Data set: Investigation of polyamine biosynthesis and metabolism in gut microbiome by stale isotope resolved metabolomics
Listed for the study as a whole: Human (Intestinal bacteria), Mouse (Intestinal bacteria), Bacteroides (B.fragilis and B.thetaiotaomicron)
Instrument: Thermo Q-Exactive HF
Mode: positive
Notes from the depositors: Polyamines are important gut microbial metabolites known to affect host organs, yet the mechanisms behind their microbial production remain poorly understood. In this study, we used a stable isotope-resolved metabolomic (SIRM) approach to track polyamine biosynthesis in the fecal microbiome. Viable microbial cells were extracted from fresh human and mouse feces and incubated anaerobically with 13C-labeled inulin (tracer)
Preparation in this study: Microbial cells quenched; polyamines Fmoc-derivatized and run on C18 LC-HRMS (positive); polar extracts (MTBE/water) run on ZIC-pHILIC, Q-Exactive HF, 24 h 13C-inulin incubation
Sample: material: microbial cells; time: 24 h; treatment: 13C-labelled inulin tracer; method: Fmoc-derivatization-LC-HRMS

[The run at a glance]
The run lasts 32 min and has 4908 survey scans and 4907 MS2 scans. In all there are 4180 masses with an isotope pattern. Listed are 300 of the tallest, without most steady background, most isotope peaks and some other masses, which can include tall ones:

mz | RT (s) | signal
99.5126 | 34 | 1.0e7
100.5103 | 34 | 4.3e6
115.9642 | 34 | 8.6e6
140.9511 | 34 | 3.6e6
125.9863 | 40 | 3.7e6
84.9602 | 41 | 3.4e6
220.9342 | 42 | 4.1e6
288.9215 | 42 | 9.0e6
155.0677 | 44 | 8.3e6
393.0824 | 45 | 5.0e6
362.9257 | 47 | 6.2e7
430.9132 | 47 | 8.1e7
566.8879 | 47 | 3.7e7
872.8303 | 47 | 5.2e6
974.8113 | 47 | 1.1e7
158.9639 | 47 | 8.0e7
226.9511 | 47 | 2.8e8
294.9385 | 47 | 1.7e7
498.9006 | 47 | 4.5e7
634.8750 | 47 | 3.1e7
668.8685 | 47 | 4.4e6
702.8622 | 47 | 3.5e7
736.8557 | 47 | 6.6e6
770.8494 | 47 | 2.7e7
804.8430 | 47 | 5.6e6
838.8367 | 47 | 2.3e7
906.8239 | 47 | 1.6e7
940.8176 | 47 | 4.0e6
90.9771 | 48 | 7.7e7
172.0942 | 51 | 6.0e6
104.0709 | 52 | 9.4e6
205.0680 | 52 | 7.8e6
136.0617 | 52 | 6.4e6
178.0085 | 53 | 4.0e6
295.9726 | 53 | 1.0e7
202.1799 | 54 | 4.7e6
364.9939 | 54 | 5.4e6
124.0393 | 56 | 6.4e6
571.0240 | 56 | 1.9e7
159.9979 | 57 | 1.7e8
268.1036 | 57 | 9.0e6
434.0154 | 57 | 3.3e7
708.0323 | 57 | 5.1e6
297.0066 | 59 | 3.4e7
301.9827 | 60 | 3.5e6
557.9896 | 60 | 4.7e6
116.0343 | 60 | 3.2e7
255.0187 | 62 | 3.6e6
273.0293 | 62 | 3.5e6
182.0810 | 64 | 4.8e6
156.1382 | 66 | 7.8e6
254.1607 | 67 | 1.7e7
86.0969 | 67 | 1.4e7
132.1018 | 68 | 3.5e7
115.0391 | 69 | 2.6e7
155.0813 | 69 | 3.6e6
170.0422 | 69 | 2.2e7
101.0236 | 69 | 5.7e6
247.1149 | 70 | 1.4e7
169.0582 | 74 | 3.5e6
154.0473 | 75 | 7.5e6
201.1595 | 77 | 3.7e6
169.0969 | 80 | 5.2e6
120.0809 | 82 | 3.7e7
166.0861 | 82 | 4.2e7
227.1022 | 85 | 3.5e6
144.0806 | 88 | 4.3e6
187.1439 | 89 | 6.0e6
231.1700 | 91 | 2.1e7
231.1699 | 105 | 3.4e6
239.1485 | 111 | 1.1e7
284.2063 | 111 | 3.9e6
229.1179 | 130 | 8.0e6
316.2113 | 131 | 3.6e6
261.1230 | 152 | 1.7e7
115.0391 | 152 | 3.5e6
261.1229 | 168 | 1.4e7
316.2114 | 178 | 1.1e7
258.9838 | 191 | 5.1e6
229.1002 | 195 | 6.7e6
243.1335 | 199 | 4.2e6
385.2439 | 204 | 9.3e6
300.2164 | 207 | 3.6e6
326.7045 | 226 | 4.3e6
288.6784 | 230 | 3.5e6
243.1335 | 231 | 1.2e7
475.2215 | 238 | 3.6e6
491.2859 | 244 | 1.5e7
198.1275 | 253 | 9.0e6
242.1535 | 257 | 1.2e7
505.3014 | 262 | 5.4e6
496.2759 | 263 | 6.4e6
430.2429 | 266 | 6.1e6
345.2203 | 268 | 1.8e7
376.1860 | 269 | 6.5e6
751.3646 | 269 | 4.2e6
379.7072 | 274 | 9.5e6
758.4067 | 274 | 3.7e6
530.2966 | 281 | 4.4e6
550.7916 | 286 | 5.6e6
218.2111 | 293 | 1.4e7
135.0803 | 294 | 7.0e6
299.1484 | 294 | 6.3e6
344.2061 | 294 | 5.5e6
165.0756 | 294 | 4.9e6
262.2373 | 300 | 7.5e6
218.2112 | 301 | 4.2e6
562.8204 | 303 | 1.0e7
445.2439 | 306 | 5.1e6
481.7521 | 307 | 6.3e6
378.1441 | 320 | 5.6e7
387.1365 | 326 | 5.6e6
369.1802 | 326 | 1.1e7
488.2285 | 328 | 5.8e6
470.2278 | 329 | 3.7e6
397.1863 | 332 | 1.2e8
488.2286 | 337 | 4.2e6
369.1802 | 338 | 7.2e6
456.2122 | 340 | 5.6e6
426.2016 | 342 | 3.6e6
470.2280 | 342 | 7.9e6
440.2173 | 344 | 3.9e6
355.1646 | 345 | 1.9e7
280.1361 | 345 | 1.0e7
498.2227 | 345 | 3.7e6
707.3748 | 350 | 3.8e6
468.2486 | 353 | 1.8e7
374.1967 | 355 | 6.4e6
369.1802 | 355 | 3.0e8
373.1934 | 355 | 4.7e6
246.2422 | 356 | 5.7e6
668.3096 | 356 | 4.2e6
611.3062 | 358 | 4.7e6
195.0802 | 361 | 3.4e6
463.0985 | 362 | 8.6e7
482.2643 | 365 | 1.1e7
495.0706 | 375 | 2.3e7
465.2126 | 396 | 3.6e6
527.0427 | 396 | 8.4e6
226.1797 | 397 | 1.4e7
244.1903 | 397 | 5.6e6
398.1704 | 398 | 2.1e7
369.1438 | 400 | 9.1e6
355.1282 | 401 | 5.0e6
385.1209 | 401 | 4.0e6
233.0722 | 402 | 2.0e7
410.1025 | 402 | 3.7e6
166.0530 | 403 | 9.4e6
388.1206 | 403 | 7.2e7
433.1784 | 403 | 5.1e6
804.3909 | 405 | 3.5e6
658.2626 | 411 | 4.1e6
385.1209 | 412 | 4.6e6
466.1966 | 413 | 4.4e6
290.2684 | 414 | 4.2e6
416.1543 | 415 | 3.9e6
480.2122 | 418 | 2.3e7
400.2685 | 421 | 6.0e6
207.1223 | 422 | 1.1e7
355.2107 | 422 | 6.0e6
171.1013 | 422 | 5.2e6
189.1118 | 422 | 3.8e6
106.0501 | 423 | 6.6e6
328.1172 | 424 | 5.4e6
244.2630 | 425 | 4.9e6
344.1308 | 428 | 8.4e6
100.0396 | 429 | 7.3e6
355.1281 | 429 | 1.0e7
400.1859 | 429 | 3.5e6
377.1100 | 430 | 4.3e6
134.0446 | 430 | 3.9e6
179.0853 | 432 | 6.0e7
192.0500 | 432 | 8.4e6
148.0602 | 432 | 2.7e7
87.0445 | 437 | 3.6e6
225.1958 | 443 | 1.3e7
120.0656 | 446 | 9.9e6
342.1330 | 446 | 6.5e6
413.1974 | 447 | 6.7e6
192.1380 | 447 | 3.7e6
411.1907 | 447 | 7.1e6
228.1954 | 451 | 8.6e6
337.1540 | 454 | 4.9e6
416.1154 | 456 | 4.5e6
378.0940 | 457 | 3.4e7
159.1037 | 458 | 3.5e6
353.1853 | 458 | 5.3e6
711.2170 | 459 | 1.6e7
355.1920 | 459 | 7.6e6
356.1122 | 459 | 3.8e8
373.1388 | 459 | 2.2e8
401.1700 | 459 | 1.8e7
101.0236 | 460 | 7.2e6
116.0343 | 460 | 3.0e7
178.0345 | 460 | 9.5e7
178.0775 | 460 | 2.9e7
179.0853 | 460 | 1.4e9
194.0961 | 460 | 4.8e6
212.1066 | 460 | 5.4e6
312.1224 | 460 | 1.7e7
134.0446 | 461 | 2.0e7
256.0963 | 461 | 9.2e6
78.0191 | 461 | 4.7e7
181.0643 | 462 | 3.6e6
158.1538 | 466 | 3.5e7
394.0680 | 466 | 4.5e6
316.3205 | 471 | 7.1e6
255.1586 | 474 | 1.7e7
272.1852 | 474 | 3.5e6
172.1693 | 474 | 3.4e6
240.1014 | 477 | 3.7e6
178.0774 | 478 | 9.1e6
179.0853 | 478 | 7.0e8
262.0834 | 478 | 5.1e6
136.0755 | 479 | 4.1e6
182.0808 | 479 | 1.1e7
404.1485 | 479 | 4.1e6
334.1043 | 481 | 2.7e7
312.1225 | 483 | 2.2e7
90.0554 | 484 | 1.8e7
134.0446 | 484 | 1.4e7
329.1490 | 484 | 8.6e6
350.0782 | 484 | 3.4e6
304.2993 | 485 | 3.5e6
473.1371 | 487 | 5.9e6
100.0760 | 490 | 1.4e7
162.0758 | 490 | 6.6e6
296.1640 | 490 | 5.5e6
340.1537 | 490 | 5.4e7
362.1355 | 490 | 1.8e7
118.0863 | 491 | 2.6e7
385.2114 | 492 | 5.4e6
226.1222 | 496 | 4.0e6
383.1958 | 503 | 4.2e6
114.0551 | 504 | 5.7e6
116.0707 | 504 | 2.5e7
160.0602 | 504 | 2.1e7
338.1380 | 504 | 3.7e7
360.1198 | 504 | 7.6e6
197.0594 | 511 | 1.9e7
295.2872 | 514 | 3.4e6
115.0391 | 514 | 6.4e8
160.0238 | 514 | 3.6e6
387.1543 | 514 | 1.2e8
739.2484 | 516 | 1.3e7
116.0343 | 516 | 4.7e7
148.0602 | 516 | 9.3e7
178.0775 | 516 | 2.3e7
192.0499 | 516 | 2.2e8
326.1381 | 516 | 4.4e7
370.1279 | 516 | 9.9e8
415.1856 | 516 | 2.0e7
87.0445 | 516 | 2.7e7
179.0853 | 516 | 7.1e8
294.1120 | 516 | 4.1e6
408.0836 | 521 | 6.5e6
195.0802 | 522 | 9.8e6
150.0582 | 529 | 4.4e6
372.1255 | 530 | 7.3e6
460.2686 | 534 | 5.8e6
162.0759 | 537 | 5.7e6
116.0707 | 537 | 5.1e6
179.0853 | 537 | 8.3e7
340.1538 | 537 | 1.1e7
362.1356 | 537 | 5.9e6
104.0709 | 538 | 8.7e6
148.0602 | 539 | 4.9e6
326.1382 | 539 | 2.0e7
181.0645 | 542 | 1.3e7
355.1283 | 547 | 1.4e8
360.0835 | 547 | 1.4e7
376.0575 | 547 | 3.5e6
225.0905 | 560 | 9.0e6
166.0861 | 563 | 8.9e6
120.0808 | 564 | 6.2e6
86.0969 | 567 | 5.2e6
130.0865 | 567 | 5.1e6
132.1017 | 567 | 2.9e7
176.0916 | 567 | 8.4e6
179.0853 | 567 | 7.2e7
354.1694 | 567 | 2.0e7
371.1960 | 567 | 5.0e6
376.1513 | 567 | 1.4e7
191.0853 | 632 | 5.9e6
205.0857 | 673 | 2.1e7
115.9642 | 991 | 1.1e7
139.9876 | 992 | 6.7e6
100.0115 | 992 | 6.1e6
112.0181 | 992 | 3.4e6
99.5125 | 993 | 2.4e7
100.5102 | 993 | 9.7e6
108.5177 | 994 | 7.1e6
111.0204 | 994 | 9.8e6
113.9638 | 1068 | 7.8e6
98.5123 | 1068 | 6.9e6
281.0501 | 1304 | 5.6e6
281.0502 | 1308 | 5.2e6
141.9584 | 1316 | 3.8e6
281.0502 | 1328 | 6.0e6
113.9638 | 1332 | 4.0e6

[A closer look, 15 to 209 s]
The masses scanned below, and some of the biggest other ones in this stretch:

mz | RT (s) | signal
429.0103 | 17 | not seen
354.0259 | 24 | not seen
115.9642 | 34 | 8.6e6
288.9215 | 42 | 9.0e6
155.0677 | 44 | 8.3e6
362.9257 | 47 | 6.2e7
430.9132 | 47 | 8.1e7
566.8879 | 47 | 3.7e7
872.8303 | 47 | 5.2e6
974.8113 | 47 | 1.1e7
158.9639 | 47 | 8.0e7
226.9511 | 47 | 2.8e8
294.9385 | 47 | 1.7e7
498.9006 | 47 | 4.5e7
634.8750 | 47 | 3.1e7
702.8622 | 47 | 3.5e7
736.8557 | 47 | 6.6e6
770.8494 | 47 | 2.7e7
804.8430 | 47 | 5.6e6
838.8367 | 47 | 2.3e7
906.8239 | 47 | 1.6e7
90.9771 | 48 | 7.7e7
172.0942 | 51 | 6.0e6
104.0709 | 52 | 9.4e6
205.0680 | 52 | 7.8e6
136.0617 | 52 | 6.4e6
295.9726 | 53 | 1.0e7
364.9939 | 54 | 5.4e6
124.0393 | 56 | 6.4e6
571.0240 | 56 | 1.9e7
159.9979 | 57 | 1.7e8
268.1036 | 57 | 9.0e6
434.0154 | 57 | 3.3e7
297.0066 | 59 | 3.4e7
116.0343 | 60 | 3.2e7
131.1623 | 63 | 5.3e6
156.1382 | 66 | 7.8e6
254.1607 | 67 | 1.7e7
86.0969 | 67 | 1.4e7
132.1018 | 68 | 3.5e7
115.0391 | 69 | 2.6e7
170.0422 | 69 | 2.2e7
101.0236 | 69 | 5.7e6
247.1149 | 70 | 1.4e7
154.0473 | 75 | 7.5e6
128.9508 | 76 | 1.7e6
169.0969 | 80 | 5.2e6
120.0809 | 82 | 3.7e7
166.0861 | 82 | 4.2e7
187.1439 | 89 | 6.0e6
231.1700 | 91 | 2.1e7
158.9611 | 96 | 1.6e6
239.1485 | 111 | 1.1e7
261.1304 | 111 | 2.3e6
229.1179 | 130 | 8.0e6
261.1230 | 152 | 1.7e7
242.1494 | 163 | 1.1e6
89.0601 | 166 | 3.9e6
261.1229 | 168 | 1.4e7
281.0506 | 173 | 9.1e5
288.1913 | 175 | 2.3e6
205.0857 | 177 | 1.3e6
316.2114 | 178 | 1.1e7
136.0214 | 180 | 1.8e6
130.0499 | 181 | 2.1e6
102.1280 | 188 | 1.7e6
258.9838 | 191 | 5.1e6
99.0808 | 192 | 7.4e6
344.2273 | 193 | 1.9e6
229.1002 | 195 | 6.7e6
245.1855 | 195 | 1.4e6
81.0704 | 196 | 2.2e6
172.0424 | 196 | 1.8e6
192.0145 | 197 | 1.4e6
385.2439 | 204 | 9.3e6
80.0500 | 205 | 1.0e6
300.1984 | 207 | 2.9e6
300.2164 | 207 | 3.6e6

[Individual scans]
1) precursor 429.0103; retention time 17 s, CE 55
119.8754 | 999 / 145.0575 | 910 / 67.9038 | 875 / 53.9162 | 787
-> Reads as inorganic or metal-containing ion. Confidence 0.65.

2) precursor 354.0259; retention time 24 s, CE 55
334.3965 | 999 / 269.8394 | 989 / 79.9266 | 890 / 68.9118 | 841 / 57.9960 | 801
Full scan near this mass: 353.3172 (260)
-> Reads as inorganic or metal-containing ion. Confidence 0.65.

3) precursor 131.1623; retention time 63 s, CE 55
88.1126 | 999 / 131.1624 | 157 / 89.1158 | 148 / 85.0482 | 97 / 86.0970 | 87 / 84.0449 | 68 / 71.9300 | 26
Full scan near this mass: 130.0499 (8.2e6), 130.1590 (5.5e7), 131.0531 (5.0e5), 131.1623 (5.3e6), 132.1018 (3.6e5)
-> Ion formula C8H20N+; adduct and structure open. Confidence 0.97. Class: Organonitrogen compounds. What was isolated is the M+1 isotope of that ion.

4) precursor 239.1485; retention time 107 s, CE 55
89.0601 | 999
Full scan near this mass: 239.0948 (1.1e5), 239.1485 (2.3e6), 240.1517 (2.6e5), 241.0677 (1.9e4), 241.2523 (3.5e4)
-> [M+H]+ of C10H22O6; best candidate, uncertain: pentaethylene glycol, OCCOCCOCCOCCOCCO. Confidence 0.54.
Peaks:
m/z 89.0601 C4H9O2+
Structure candidates for C10H22O6 [M+H]+, most likely first:
pentaethylene glycol, OCCOCCOCCOCCOCCO (0.54)
not listed (0.46)

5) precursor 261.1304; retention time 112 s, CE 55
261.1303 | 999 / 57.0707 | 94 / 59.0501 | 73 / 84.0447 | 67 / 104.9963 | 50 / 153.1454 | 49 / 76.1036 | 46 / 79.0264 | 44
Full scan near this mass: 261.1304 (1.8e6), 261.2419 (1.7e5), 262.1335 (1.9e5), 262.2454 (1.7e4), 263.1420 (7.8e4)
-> Elutes with scan 4, and the two masses fit one molecule, C10H22O6, as [M+H]+ there and [M+Na]+ here. That would make the ion C10H22NaO6+.

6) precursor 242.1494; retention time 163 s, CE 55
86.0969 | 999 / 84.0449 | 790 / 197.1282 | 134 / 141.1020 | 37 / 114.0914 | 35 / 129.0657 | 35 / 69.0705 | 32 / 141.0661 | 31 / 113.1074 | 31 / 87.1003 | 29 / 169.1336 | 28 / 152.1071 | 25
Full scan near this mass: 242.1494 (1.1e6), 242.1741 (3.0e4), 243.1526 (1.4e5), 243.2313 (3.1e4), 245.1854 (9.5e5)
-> Tentatively CC(C)CC1NC(=O)C(CCC(N)=O)NC1=O or a related isomer (C11H19N3O3, [M+H]+). Confidence 0.63. Class: Carboxylic acids and derivatives.
Peaks:
m/z 84.0449 C4H6NO+
m/z 86.0969 C5H12N+
m/z 197.1282 C10H17N2O2+

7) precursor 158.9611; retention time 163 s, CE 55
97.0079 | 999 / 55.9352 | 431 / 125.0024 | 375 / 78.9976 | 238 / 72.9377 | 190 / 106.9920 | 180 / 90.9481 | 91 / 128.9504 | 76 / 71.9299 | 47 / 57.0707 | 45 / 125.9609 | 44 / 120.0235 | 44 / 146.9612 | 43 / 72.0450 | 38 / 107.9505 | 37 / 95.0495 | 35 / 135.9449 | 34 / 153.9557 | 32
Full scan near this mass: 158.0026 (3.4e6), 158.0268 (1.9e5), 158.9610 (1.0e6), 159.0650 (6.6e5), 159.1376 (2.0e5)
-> Reads as inorganic or metal-containing ion. Confidence 0.80. The spectrum may be mixed.

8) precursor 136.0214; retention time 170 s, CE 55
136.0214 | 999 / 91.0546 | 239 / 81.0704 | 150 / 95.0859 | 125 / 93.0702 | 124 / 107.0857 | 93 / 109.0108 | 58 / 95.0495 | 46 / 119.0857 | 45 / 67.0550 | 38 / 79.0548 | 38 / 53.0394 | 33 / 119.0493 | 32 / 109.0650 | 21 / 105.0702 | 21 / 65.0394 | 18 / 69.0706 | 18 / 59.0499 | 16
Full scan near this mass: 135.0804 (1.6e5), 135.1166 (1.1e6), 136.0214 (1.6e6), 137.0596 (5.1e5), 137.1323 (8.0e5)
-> Tentative composition C7H6NS+.

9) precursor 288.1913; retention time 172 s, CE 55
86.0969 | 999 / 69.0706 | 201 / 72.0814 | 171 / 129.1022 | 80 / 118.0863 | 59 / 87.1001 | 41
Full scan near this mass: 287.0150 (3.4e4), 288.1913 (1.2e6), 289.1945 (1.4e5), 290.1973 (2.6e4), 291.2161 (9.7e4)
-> Tentatively Ile-Gly-Val, CCC(C)C(N)C(=O)NCC(=O)NC(C(=O)O)C(C)C or a related isomer (C13H25N3O4, [M+H]+). Confidence 0.55. Class: Polypeptides.
Peaks:
m/z 69.0706 C5H9+
m/z 72.0814 C4H10N+
m/z 86.0969 C5H12N+
m/z 118.0863 C5H12NO2+
m/z 129.1022 C6H13N2O+

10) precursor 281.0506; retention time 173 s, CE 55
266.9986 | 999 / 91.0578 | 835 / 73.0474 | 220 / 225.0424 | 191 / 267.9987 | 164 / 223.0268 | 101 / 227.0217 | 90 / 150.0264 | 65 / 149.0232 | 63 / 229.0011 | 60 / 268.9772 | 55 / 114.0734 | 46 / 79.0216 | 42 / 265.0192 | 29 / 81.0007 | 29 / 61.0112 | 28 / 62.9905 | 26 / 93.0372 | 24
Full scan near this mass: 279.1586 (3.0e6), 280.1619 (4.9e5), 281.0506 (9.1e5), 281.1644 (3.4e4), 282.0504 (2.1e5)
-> Reads as siloxane background ion. Confidence 0.95.

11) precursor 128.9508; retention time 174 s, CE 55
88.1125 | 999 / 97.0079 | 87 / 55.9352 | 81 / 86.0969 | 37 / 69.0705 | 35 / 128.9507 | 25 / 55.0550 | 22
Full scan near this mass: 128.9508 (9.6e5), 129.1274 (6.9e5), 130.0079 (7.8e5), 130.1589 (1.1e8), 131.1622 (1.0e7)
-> Likely iron adduct ion: FeC2H3NO2+. A better scan would help confirm this. Confidence 0.95.

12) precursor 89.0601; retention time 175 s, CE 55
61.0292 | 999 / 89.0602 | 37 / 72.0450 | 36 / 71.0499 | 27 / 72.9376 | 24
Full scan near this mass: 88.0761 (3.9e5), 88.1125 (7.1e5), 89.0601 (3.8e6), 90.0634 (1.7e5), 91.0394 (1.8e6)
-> Ion C4H9O2+, likely [M+H]+ of C4H8O2; structure open. Confidence 0.76.
Peaks:
m/z 61.0292 C2H5O2+
m/z 89.0602 precursor
Structure candidates for C4H8O2 [M+H]+, most likely first:
Ethyl acetate, CCOC(C)=O (0.41)
2-methoxy-3-methyloxirane, COC1OC1C (0.05)
2-methyloxetan-2-ol, CC1(O)CCO1 (0.04)
not listed (0.50)

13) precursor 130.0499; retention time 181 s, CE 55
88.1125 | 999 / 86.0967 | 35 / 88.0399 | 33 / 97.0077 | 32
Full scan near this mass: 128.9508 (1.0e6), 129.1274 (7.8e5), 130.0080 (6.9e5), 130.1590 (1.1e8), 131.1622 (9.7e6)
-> Tentative composition C5H8NO3+. May be an in-source fragment. Some main peaks are unassigned, so the spectrum may be mixed. The spectrum may be mixed.

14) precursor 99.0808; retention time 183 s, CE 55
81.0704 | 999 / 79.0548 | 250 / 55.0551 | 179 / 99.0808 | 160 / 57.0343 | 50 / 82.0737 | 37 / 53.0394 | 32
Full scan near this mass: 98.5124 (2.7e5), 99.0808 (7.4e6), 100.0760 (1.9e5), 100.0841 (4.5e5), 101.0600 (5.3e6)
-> Ion C6H11O+, likely [M+H]+ of C6H10O; structure open. Confidence 0.79.
Peaks:
m/z 55.0551 C4H7+
m/z 57.0343 C3H5O+
m/z 81.0704 C6H9+
m/z 99.0808 precursor
Structure candidates for C6H10O [M+H]+, most likely first:
Cyclohexanone, O=C1CCCCC1 (0.25)
3-methylcyclopentanone, CC1CCC(=O)C1 (0.08)
4-hexen-3-one, CC=CC(=O)CC (0.07)
not listed (0.60)

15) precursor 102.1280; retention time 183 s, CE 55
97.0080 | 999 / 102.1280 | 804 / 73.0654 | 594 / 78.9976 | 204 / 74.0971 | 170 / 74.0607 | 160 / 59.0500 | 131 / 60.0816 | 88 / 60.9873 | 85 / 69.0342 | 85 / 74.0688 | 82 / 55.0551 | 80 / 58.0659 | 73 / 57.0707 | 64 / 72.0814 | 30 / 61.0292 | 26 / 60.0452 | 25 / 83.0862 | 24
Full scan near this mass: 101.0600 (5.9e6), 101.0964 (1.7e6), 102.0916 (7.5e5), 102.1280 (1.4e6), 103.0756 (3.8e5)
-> Tentative composition C6H16N+. The call may need more than this one scan. Some main peaks are unassigned, so the spectrum may be mixed. The spectrum may be mixed.

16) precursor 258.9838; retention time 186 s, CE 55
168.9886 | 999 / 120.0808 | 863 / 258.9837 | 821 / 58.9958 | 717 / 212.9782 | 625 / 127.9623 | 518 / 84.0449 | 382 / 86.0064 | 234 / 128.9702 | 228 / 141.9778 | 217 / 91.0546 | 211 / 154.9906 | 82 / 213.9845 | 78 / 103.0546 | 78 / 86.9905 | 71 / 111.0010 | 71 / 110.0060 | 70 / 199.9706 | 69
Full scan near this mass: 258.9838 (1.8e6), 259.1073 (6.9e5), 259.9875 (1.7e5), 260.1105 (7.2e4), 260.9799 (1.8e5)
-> Ion C8H7N2O4S2+, likely [M+H]+ of C8H6N2O4S2; structure open. Confidence 0.95. Class: Carboxylic acids and derivatives.
Peaks:
m/z 58.9958 C2H3S+
m/z 86.0064 C3H4NS+
m/z 86.9905 C3H3OS+
m/z 91.0546 C7H7+
m/z 103.0546 C8H7+
m/z 110.0060 C5H4NS+
m/z 111.0010 C4H3N2S+
m/z 127.9623 C4H2NS2+
m/z 128.9702 C4H3NS2+•
m/z 141.9778 C5H4NS2+
m/z 154.9906 C5H3N2O2S+
m/z 168.9886 C6H5N2S2+
m/z 212.9782 C7H5N2O2S2+
m/z 258.9837 precursor
Structure candidates for C8H6N2O4S2 [M+H]+, most likely first:
O=C(O)c1csc(C2=NC(C(=O)O)CS2)n1 (in silico) (0.08)
O=C(O)c1cnc(C2=NC(C(=O)O)CS2)s1 (in silico) (0.05)
2-(1,3-thiazol-2-yl)-5H-1,3-thiazole-4,4-dicarboxylic acid, O=C(O)C1(C(=O)O)CSC(c2nccs2)=N1 (0.03)
not listed (0.84)

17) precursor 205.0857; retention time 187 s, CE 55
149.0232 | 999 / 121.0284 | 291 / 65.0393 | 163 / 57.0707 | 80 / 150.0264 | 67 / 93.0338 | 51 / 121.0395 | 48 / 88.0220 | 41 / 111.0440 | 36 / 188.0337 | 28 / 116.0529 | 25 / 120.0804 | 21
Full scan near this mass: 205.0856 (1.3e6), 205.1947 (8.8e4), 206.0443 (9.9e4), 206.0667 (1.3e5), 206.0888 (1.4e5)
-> Likely Monobutyl phthalate, CCCCOC(=O)c1ccccc1C(=O)O or a close isomer (C12H14O4, [M+H-H2O]+). Confidence 0.87. Class: Benzene and substituted derivatives.
Peaks:
m/z 57.0707 C4H9+
m/z 65.0393 C5H5+
m/z 93.0338 C6H5O+
m/z 121.0284 C7H5O2+
m/z 149.0232 C8H5O3+
Structure candidates for C12H14O4 [M+H-H2O]+, most likely first:
Monobutyl phthalate, CCCCOC(=O)c1ccccc1C(=O)O (0.35)
not listed (0.65)

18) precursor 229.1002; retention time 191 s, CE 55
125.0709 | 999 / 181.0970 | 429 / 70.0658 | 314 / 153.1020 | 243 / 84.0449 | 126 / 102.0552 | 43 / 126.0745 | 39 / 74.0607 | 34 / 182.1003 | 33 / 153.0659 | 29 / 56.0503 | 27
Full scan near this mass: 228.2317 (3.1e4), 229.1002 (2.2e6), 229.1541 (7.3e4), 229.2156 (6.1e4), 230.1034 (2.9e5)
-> Tentatively cyclo(methionylpropyl), CSCCC1NC(=O)C2CCCN2C1=O or a related isomer (C10H16N2O2S, [M+H]+). Confidence 0.58.
Peaks:
m/z 70.0658 C4H8N+
m/z 84.0449 C4H6NO+
m/z 102.0552 C4H8NO2+
m/z 125.0709 C6H9N2O+
m/z 153.1020 C8H13N2O+
m/z 181.0970 C9H13N2O2+

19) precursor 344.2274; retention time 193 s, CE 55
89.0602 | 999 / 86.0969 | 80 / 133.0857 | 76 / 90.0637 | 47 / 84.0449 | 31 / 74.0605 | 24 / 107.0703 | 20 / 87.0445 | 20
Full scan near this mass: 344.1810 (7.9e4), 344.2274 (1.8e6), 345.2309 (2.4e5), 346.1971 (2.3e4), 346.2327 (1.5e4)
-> [M+NH4]+ of C14H30O8, probably heptaethylene glycol, OCCOCCOCCOCCOCCOCCOCCO. Confidence 0.89. Class: Organooxygen compounds.
Peaks:
m/z 89.0602 C4H9O2+ (piece *CCOCCO)
m/z 133.0857 C6H13O3+ (piece *CCOCCOCCO)
Structure candidates for C14H30O8 [M+NH4]+, most likely first:
heptaethylene glycol, OCCOCCOCCOCCOCCOCCOCCO (0.89)
not listed (0.11)

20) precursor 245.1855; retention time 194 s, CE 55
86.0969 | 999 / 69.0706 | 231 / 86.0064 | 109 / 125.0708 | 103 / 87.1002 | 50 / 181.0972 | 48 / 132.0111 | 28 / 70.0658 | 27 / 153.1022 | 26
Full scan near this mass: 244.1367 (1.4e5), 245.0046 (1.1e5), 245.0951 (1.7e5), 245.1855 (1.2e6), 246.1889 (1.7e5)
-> Tentatively H-Leu-Ile-OH, CCC(C)C(NC(=O)C(N)CC(C)C)C(=O)O or a related isomer (C12H24N2O3, [M+H]+). Confidence 0.56. Class: Carboxylic acids and derivatives.
Peaks:
m/z 69.0706 C5H9+
m/z 86.0969 C5H12N+
m/z 125.0708 C6H9N2O+

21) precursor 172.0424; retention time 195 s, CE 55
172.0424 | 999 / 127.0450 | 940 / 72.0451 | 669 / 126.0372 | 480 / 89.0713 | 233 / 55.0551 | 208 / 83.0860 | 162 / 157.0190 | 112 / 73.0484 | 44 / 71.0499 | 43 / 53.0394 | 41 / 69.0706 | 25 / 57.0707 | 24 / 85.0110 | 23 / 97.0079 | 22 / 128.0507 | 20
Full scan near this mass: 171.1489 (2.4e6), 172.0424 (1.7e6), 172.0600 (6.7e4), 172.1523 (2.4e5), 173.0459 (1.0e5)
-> Ion C7H10NO2S+, likely [M+H]+ of C7H9NO2S; structure open. Confidence 0.99. Class: Azoles.
Peaks:
m/z 53.0394 C4H5+
m/z 55.0551 C4H7+
m/z 71.0499 C4H7O+
m/z 72.0451 C3H6NO+
m/z 126.0372 C6H8NS+
m/z 157.0190 C6H7NO2S+•
m/z 172.0424 precursor

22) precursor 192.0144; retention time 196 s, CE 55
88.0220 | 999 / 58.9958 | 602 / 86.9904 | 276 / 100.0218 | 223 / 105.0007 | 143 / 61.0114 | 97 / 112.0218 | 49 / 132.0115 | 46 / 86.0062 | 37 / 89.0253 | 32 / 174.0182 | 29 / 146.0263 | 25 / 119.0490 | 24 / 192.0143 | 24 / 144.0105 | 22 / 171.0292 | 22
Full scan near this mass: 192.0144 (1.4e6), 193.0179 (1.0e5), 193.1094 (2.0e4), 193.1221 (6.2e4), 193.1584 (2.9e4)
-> Ion C6H10NO2S2+, likely [M+H]+ of C6H9NO2S2; structure open. Confidence 0.74. Class: Carboxylic acids and derivatives.
Peaks:
m/z 58.9958 C2H3S+
m/z 61.0114 C2H5S+
m/z 86.9904 C3H3OS+
m/z 88.0220 C3H6NS+
m/z 100.0218 C4H6NS+
m/z 105.0007 C3H5O2S+
m/z 112.0218 C5H6NS+
m/z 132.0115 C4H6NO2S+
m/z 192.0143 precursor
Structure candidates for C6H9NO2S2 [M+H]+, most likely first:
O=C(O)C1CSC2CSCN21 (in silico) (0.07)
O=C(O)C1CSC(CCS)=N1 (in silico) (0.04)
not listed (0.89)

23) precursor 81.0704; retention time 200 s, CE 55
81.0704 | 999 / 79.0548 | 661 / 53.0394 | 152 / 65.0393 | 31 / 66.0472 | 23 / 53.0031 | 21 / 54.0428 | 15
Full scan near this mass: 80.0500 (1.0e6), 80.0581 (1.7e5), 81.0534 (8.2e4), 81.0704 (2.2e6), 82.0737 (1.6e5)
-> Precursor loses C2H4 to 53.0394. By mass alone: 79.0548 C6H7+.

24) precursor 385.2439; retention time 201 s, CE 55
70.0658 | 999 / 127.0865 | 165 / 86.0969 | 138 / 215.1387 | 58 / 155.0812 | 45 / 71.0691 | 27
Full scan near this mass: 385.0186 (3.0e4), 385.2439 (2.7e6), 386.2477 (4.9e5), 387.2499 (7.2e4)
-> Ion C18H33N4O5+, likely [M+H]+ of C18H32N4O5; structure open. Confidence 1.00. Class: Polypeptides.
Peaks:
m/z 70.0658 C4H8N+
m/z 86.0969 C5H12N+
m/z 127.0865 C6H11N2O+
m/z 155.0812 C7H11N2O2+
m/z 215.1387 C10H19N2O3+
Structure candidates for C18H32N4O5 [M+H]+, most likely first:
CCC(C)C(N)C(=O)NCC(=O)N1CCCC1C(=O)NC(C(=O)O)C(C)C (in silico) (0.12)
not listed (0.88)

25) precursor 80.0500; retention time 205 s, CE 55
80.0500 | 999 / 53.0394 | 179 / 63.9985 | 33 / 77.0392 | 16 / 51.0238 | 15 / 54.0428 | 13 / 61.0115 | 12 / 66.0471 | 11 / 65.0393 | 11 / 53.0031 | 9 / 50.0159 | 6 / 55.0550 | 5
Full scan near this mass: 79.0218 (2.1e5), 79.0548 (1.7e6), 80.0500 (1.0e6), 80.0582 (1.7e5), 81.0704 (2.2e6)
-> Precursor loses HCN to 53.0394.

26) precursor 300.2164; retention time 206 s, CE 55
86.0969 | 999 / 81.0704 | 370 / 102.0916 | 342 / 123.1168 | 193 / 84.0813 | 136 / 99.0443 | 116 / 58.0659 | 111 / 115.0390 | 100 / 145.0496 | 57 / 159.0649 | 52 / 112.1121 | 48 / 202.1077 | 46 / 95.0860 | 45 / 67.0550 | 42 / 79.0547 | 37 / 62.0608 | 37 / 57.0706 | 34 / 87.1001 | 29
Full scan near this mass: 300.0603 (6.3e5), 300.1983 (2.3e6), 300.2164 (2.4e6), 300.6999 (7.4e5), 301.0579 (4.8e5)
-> Ion C16H30NO4+, likely [M+H]+ of C16H29NO4; structure open. Confidence 0.74. The spectrum may be mixed.
Peaks:
m/z 58.0659 C3H8N+
m/z 67.0550 C5H7+
m/z 81.0704 C6H9+
m/z 84.0813 C5H10N+
m/z 86.0969 C5H12N+
m/z 95.0860 C7H11+
m/z 99.0443 C5H7O2+
m/z 102.0916 C5H12NO+
m/z 112.1121 C7H14N+
m/z 115.0390 C5H7O3+
m/z 123.1168 C9H15+
m/z 145.0496 C6H9O4+
m/z 159.0649 C7H11O4+
m/z 202.1077 C9H16NO4+
Structure candidates for C16H29NO4 [M+H]+, most likely first:
CCN1C(C)(C)CC(OC(=O)CCC(=O)OC)CC1(C)C (0.31)
CCN1C(C)(C)CC(OC(=O)CCCC(=O)O)CC1(C)C (in silico) (0.10)
not listed (0.59)

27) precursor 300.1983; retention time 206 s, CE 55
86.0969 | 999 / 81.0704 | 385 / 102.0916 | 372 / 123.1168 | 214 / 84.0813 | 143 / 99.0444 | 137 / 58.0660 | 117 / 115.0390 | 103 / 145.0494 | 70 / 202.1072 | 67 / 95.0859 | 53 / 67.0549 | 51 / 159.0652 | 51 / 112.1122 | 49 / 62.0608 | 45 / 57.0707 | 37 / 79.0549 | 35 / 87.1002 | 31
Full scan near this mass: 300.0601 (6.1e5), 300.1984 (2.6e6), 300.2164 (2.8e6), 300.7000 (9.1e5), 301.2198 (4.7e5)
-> Formula candidates: C16H30NO2S+ 0.09. By mass alone: 123.1168 C9H15+, 102.0916 C5H12NO+, 99.0444 C5H7O2+, 95.0859 C7H11+, 86.0969 C5H12N+, 84.0813 C5H10N+, 81.0704 C6H9+. The spectrum may be mixed.

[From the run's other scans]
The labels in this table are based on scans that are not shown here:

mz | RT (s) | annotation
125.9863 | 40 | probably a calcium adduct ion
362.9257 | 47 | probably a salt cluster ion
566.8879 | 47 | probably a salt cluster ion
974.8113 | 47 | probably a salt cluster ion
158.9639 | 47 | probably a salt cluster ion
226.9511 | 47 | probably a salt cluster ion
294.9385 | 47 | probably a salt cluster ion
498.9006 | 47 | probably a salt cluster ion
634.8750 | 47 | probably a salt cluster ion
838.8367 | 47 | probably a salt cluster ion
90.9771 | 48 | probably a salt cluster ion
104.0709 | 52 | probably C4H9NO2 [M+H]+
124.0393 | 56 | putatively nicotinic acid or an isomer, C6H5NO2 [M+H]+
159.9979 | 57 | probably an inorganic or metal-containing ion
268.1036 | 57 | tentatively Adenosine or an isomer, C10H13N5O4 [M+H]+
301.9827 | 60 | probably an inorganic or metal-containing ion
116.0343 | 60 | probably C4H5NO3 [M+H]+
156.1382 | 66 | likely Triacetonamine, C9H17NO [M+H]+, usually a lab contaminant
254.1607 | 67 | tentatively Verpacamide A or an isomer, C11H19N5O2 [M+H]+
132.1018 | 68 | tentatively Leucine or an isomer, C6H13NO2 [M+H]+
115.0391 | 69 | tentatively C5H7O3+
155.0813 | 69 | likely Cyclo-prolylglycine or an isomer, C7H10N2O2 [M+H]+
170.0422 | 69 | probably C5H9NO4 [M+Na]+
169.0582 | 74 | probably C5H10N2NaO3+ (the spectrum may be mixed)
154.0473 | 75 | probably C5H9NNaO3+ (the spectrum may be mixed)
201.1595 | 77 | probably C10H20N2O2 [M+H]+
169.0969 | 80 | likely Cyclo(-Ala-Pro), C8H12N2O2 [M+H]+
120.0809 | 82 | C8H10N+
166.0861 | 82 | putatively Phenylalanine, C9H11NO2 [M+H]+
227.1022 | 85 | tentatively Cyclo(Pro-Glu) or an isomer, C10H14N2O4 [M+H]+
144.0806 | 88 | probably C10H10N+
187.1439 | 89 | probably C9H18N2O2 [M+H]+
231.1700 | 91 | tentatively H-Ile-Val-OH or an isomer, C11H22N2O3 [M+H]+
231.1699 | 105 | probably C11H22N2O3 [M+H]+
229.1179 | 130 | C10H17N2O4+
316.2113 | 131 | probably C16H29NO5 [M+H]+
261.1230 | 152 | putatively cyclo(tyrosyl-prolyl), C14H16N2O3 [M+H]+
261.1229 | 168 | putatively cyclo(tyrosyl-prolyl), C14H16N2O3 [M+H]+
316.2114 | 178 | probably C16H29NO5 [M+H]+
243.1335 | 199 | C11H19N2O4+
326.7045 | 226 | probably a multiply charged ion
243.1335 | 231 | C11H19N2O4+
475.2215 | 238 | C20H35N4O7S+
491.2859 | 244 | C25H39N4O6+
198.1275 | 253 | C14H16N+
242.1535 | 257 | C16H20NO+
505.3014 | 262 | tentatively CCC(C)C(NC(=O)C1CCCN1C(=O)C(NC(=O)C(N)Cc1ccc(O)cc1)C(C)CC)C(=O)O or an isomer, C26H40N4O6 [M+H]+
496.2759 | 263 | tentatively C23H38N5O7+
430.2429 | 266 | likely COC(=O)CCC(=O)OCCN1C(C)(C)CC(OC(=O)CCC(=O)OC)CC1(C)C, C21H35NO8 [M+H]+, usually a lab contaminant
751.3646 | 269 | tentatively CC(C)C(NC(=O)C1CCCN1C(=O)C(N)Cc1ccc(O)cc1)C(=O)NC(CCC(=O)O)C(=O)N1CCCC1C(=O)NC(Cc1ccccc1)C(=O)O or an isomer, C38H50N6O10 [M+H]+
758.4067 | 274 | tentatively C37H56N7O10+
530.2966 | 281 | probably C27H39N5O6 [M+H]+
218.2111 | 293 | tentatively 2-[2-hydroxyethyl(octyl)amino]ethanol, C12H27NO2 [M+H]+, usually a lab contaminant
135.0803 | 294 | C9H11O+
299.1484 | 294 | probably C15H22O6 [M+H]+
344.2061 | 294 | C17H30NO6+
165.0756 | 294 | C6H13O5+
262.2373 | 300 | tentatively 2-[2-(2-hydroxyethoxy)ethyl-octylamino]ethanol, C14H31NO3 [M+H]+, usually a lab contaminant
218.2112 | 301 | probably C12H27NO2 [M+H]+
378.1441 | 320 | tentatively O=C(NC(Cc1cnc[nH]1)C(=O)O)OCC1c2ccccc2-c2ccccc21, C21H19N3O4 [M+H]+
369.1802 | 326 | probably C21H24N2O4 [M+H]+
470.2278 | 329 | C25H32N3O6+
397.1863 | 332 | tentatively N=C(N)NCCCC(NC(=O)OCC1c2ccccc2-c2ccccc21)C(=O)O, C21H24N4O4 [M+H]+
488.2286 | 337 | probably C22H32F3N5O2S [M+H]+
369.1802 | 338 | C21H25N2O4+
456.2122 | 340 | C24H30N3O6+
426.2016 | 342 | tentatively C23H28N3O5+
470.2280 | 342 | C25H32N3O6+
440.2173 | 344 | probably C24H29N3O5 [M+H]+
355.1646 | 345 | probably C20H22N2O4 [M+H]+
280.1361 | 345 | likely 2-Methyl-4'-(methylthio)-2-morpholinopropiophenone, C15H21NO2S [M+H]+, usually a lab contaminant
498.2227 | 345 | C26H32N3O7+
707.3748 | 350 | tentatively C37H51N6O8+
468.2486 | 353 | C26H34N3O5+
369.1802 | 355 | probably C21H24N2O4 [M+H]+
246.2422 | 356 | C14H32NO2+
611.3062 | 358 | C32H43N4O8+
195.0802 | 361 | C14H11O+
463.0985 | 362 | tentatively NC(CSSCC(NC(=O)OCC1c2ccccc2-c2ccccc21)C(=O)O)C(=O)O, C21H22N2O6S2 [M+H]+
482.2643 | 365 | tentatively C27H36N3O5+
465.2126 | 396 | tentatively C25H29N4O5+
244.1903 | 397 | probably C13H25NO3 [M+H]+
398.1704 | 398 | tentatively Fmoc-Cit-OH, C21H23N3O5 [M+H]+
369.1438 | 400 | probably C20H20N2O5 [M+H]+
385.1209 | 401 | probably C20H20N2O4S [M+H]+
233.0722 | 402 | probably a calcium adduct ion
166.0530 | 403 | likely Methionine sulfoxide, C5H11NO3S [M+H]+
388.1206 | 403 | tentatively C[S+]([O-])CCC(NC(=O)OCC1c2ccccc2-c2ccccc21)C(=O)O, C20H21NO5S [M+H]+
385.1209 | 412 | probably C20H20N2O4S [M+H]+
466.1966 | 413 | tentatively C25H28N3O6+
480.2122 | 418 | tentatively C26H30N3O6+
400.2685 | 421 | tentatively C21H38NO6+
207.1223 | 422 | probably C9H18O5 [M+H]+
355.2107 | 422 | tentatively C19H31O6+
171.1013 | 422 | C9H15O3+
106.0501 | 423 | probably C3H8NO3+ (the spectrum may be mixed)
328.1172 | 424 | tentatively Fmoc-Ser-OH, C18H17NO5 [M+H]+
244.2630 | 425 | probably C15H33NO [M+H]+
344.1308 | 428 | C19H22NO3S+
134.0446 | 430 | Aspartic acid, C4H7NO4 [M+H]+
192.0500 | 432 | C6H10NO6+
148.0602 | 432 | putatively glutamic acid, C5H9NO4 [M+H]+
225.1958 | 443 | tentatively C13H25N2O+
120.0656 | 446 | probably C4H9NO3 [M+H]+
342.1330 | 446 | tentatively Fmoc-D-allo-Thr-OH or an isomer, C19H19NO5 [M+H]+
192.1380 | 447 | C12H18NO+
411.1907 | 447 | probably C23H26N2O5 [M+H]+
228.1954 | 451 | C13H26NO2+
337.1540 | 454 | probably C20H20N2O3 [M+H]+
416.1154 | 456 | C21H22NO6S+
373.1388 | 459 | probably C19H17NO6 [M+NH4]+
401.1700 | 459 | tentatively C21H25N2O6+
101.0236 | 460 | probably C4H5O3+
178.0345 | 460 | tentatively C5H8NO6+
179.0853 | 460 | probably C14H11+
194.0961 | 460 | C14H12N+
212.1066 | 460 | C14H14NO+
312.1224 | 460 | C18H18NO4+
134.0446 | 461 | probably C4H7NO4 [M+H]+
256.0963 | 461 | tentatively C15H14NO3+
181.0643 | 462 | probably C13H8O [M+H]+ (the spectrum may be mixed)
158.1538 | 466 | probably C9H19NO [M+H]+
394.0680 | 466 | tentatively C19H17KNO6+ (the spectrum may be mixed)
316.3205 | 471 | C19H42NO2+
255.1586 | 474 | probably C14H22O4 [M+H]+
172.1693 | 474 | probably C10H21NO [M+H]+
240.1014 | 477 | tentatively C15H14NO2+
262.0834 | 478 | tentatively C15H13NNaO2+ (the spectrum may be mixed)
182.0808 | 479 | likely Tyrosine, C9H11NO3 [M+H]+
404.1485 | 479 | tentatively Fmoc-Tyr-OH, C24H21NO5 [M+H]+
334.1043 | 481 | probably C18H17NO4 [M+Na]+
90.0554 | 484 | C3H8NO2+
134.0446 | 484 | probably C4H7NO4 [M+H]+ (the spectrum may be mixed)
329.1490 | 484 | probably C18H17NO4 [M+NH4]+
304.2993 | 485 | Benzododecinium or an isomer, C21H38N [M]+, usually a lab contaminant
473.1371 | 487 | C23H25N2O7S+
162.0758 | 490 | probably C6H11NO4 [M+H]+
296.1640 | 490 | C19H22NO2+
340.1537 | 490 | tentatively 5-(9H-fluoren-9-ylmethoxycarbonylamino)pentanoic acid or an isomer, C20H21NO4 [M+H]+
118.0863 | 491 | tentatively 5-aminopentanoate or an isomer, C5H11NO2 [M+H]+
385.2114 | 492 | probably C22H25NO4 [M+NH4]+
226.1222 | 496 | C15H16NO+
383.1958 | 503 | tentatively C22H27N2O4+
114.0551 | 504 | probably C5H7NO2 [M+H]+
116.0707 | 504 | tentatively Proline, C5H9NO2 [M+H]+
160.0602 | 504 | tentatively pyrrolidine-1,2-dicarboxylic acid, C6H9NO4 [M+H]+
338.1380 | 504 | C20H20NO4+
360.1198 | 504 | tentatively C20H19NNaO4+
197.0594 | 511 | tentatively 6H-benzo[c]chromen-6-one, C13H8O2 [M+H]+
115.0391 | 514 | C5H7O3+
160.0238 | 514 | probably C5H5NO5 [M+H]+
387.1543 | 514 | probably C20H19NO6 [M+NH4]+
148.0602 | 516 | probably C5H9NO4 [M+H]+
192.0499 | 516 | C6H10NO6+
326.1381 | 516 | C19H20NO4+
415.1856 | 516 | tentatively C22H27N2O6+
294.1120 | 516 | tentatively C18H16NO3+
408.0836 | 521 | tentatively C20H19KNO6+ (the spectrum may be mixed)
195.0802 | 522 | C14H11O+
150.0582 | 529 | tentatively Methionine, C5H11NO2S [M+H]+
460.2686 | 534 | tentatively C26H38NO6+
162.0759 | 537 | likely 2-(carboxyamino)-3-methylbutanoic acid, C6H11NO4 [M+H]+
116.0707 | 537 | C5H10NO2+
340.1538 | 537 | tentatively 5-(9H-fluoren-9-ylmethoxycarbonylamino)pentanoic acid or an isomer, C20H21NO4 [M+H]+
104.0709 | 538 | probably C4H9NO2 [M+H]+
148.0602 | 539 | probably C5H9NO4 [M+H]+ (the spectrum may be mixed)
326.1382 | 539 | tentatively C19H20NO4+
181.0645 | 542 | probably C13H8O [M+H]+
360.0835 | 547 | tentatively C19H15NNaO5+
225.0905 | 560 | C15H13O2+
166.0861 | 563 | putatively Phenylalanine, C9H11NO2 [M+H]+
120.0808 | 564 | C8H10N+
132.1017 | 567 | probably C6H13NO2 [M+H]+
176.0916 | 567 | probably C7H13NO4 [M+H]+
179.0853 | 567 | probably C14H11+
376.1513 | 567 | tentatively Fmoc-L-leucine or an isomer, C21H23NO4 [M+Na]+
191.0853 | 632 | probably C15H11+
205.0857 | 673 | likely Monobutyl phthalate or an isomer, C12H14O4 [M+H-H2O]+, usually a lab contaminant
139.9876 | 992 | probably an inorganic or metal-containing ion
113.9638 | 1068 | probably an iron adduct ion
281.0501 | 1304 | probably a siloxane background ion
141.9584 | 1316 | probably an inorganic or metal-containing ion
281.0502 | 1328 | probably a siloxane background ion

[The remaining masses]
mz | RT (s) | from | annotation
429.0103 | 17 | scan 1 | probably an inorganic or metal-containing ion (not in the survey scan, so doubtful)
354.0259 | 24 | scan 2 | probably an inorganic or metal-containing ion (not in the survey scan, so doubtful)
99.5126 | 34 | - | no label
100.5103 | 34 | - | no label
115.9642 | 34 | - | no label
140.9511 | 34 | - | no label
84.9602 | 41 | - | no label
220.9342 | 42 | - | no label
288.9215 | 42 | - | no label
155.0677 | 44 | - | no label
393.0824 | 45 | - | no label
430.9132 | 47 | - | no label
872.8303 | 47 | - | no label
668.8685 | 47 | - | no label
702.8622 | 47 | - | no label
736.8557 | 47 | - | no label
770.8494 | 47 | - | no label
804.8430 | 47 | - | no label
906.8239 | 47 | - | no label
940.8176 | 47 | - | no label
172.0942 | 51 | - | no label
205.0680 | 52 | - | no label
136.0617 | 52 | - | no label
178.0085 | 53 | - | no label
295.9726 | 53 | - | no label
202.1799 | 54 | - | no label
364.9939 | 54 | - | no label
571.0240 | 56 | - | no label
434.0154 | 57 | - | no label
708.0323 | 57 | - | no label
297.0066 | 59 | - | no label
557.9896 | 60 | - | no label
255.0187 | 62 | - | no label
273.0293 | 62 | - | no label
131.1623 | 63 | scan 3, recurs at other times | perhaps an isotope peak of C8H20N+ (perhaps background, or a peak's tail)
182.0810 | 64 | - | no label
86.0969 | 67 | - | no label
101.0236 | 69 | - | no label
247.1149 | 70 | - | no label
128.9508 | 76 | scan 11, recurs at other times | probably an iron adduct ion (perhaps background, or a peak's tail)
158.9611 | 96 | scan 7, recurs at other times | probably an inorganic or metal-containing ion (perhaps background, or a peak's tail)
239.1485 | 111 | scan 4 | tentatively pentaethylene glycol, C10H22O6 [M+H]+, usually a lab contaminant
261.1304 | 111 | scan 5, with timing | probably [M+Na]+ of the molecule that gives 239.1485 (tentatively pentaethylene glycol), usually a lab contaminant
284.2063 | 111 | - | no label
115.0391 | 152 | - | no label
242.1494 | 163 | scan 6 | tentatively CC(C)CC1NC(=O)C(CCC(N)=O)NC1=O or an isomer, C11H19N3O3 [M+H]+
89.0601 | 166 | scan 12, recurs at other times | probably C4H8O2 [M+H]+ (perhaps background, or a peak's tail)
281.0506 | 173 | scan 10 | probably a siloxane background ion
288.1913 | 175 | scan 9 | tentatively Ile-Gly-Val or an isomer, C13H25N3O4 [M+H]+
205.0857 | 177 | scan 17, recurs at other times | likely Monobutyl phthalate or an isomer, C12H14O4 [M+H-H2O]+, usually a lab contaminant (perhaps background, or a peak's tail)
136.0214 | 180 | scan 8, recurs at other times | tentatively C7H6NS+ (perhaps background, or a peak's tail)
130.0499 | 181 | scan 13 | tentatively C5H8NO3+ (the spectrum may be mixed)
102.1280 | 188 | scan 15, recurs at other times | tentatively C6H16N+ (the spectrum may be mixed) (perhaps background, or a peak's tail)
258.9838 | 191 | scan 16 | probably C8H6N2O4S2 [M+H]+
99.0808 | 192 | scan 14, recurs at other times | probably C6H10O [M+H]+ (perhaps background, or a peak's tail)
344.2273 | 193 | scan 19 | likely heptaethylene glycol, C14H30O8 [M+NH4]+, usually a lab contaminant
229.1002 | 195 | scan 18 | tentatively cyclo(methionylpropyl) or an isomer, C10H16N2O2S [M+H]+
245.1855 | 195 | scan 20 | tentatively H-Leu-Ile-OH or an isomer, C12H24N2O3 [M+H]+
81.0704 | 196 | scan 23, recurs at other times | no label (perhaps background, or a peak's tail)
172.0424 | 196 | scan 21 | probably C7H9NO2S [M+H]+
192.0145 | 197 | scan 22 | probably C6H9NO2S2 [M+H]+
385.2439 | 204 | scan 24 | probably C18H32N4O5 [M+H]+
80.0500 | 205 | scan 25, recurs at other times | no label (perhaps background, or a peak's tail)
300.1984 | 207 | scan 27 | no label
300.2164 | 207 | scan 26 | probably C16H29NO4 [M+H]+ (the spectrum may be mixed)
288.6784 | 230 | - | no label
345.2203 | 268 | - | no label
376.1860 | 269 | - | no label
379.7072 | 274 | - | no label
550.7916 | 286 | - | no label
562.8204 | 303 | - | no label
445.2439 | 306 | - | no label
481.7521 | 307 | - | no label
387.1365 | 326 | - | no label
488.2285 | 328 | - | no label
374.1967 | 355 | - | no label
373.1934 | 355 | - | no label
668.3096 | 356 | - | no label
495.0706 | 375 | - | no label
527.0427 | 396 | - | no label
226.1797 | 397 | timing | probably [M+H-H2O]+ of the molecule that gives 244.1903 (C13H25NO3)
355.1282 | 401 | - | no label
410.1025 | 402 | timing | probably [M+Na]+ of the molecule that gives 388.1206 (C20H21NO5S)
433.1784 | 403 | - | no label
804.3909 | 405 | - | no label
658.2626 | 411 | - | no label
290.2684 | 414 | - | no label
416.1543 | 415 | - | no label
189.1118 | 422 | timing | probably [M+H-H2O]+ of the molecule that gives 207.1223 (C9H18O5)
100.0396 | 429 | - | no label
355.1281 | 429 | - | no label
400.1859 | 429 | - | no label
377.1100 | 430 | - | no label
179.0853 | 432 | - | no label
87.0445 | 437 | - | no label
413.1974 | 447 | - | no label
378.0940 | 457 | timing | probably [M+Na]+ of the molecule that gives 373.1388 (C19H17NO6)
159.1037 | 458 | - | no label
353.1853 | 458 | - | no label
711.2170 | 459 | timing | probably [2M+H]+ of the molecule that gives 373.1388 (C19H17NO6)
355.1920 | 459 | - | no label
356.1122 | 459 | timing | probably [M+H]+ of the molecule that gives 373.1388 (C19H17NO6)
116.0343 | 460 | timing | probably [M+H-H2O]+ of the molecule that gives 134.0446 (C4H7NO4)
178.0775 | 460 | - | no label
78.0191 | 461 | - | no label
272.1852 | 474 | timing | probably [M+NH4]+ of the molecule that gives 255.1586 (C14H22O4)
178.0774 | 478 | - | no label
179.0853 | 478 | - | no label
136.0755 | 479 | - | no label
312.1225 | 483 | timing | probably [M+H]+ of the molecule that gives 334.1043 (C18H17NO4)
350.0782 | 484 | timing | probably [M+K]+ of the molecule that gives 329.1490 (C18H17NO4)
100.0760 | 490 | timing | probably [M+H-H2O]+ of the molecule that gives 118.0863 (tentatively 5-aminopentanoate or an isomer)
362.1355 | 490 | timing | probably [M+Na]+ of the molecule that gives 340.1537 (C20H21NO4)
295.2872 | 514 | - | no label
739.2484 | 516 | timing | probably [2M+H]+ of the molecule that gives 387.1543 (C20H19NO6)
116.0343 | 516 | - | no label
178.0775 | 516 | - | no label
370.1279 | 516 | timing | probably [M+H]+ of the molecule that gives 387.1543 (C20H19NO6)
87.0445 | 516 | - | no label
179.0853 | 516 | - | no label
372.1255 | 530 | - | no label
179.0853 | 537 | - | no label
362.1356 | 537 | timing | probably [M+Na]+ of the molecule that gives 340.1538 (C20H21NO4)
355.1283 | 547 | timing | probably [M+NH4]+ of the molecule that gives 360.0835 (tentatively C19H15NO5)
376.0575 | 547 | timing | probably [M+K]+ of the molecule that gives 360.0835 (tentatively C19H15NO5)
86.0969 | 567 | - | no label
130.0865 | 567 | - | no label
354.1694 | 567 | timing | probably [M+H]+ of the molecule that gives 376.1513 (tentatively Fmoc-L-leucine or an isomer)
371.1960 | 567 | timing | probably [M+NH4]+ of the molecule that gives 376.1513 (tentatively Fmoc-L-leucine or an isomer)
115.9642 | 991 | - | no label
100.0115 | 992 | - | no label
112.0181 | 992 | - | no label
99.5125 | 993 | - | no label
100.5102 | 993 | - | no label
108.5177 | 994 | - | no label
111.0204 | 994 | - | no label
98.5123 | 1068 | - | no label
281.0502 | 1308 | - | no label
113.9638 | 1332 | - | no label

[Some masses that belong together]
- At 111 s, 2 masses probably come from one molecule, tentatively pentaethylene glycol (C10H22O6), usually a lab contaminant: 239.1485 [M+H]+ and 261.1304 [M+Na]+.
- At 397 s, 2 masses probably come from one molecule, C13H25NO3: 244.1903 [M+H]+ and 226.1797 [M+H-H2O]+.
- At 403 s, 2 masses probably come from one molecule, tentatively C[S+]([O-])CCC(NC(=O)OCC1c2ccccc2-c2ccccc21)C(=O)O (C20H21NO5S): 388.1206 [M+H]+ and 410.1025 [M+Na]+.
- At 422 s, 2 masses probably come from one molecule, C9H18O5: 207.1223 [M+H]+ and 189.1118 [M+H-H2O]+.
- At 459 s, 4 masses probably come from one molecule, C19H17NO6: 373.1388 [M+NH4]+, 356.1122 [M+H]+, 378.0940 [M+Na]+ and 711.2170 [2M+H]+.
- At 461 s, 2 masses probably come from one molecule, C4H7NO4: 134.0446 [M+H]+ and 116.0343 [M+H-H2O]+.
- At 474 s, 2 masses probably come from one molecule, C14H22O4: 255.1586 [M+H]+ and 272.1852 [M+NH4]+.
- At 481 s, 2 masses probably come from one molecule, C18H17NO4: 334.1043 [M+Na]+ and 312.1225 [M+H]+.
- At 484 s, 2 masses probably come from one molecule, C18H17NO4: 329.1490 [M+NH4]+ and 350.0782 [M+K]+.
- At 490 s, 2 masses probably come from one molecule, tentatively 5-(9H-fluoren-9-ylmethoxycarbonylamino)pentanoic acid or an isomer (C20H21NO4): 340.1537 [M+H]+ and 362.1355 [M+Na]+.
- At 491 s, 2 masses probably come from one molecule, tentatively 5-aminopentanoate or an isomer (C5H11NO2): 118.0863 [M+H]+ and 100.0760 [M+H-H2O]+.
- At 514 s, 3 masses probably come from one molecule, C20H19NO6: 387.1543 [M+NH4]+, 370.1279 [M+H]+ and 739.2484 [2M+H]+.
- At 537 s, 2 masses probably come from one molecule, tentatively 5-(9H-fluoren-9-ylmethoxycarbonylamino)pentanoic acid or an isomer (C20H21NO4): 340.1538 [M+H]+ and 362.1356 [M+Na]+.
- At 547 s, 3 masses probably come from one molecule, C19H15NO5: 360.0835 [M+Na]+, 355.1283 [M+NH4]+ and 376.0575 [M+K]+.
- At 567 s, 3 masses probably come from one molecule, tentatively Fmoc-L-leucine or an isomer (C21H23NO4): 376.1513 [M+Na]+, 354.1694 [M+H]+ and 371.1960 [M+NH4]+.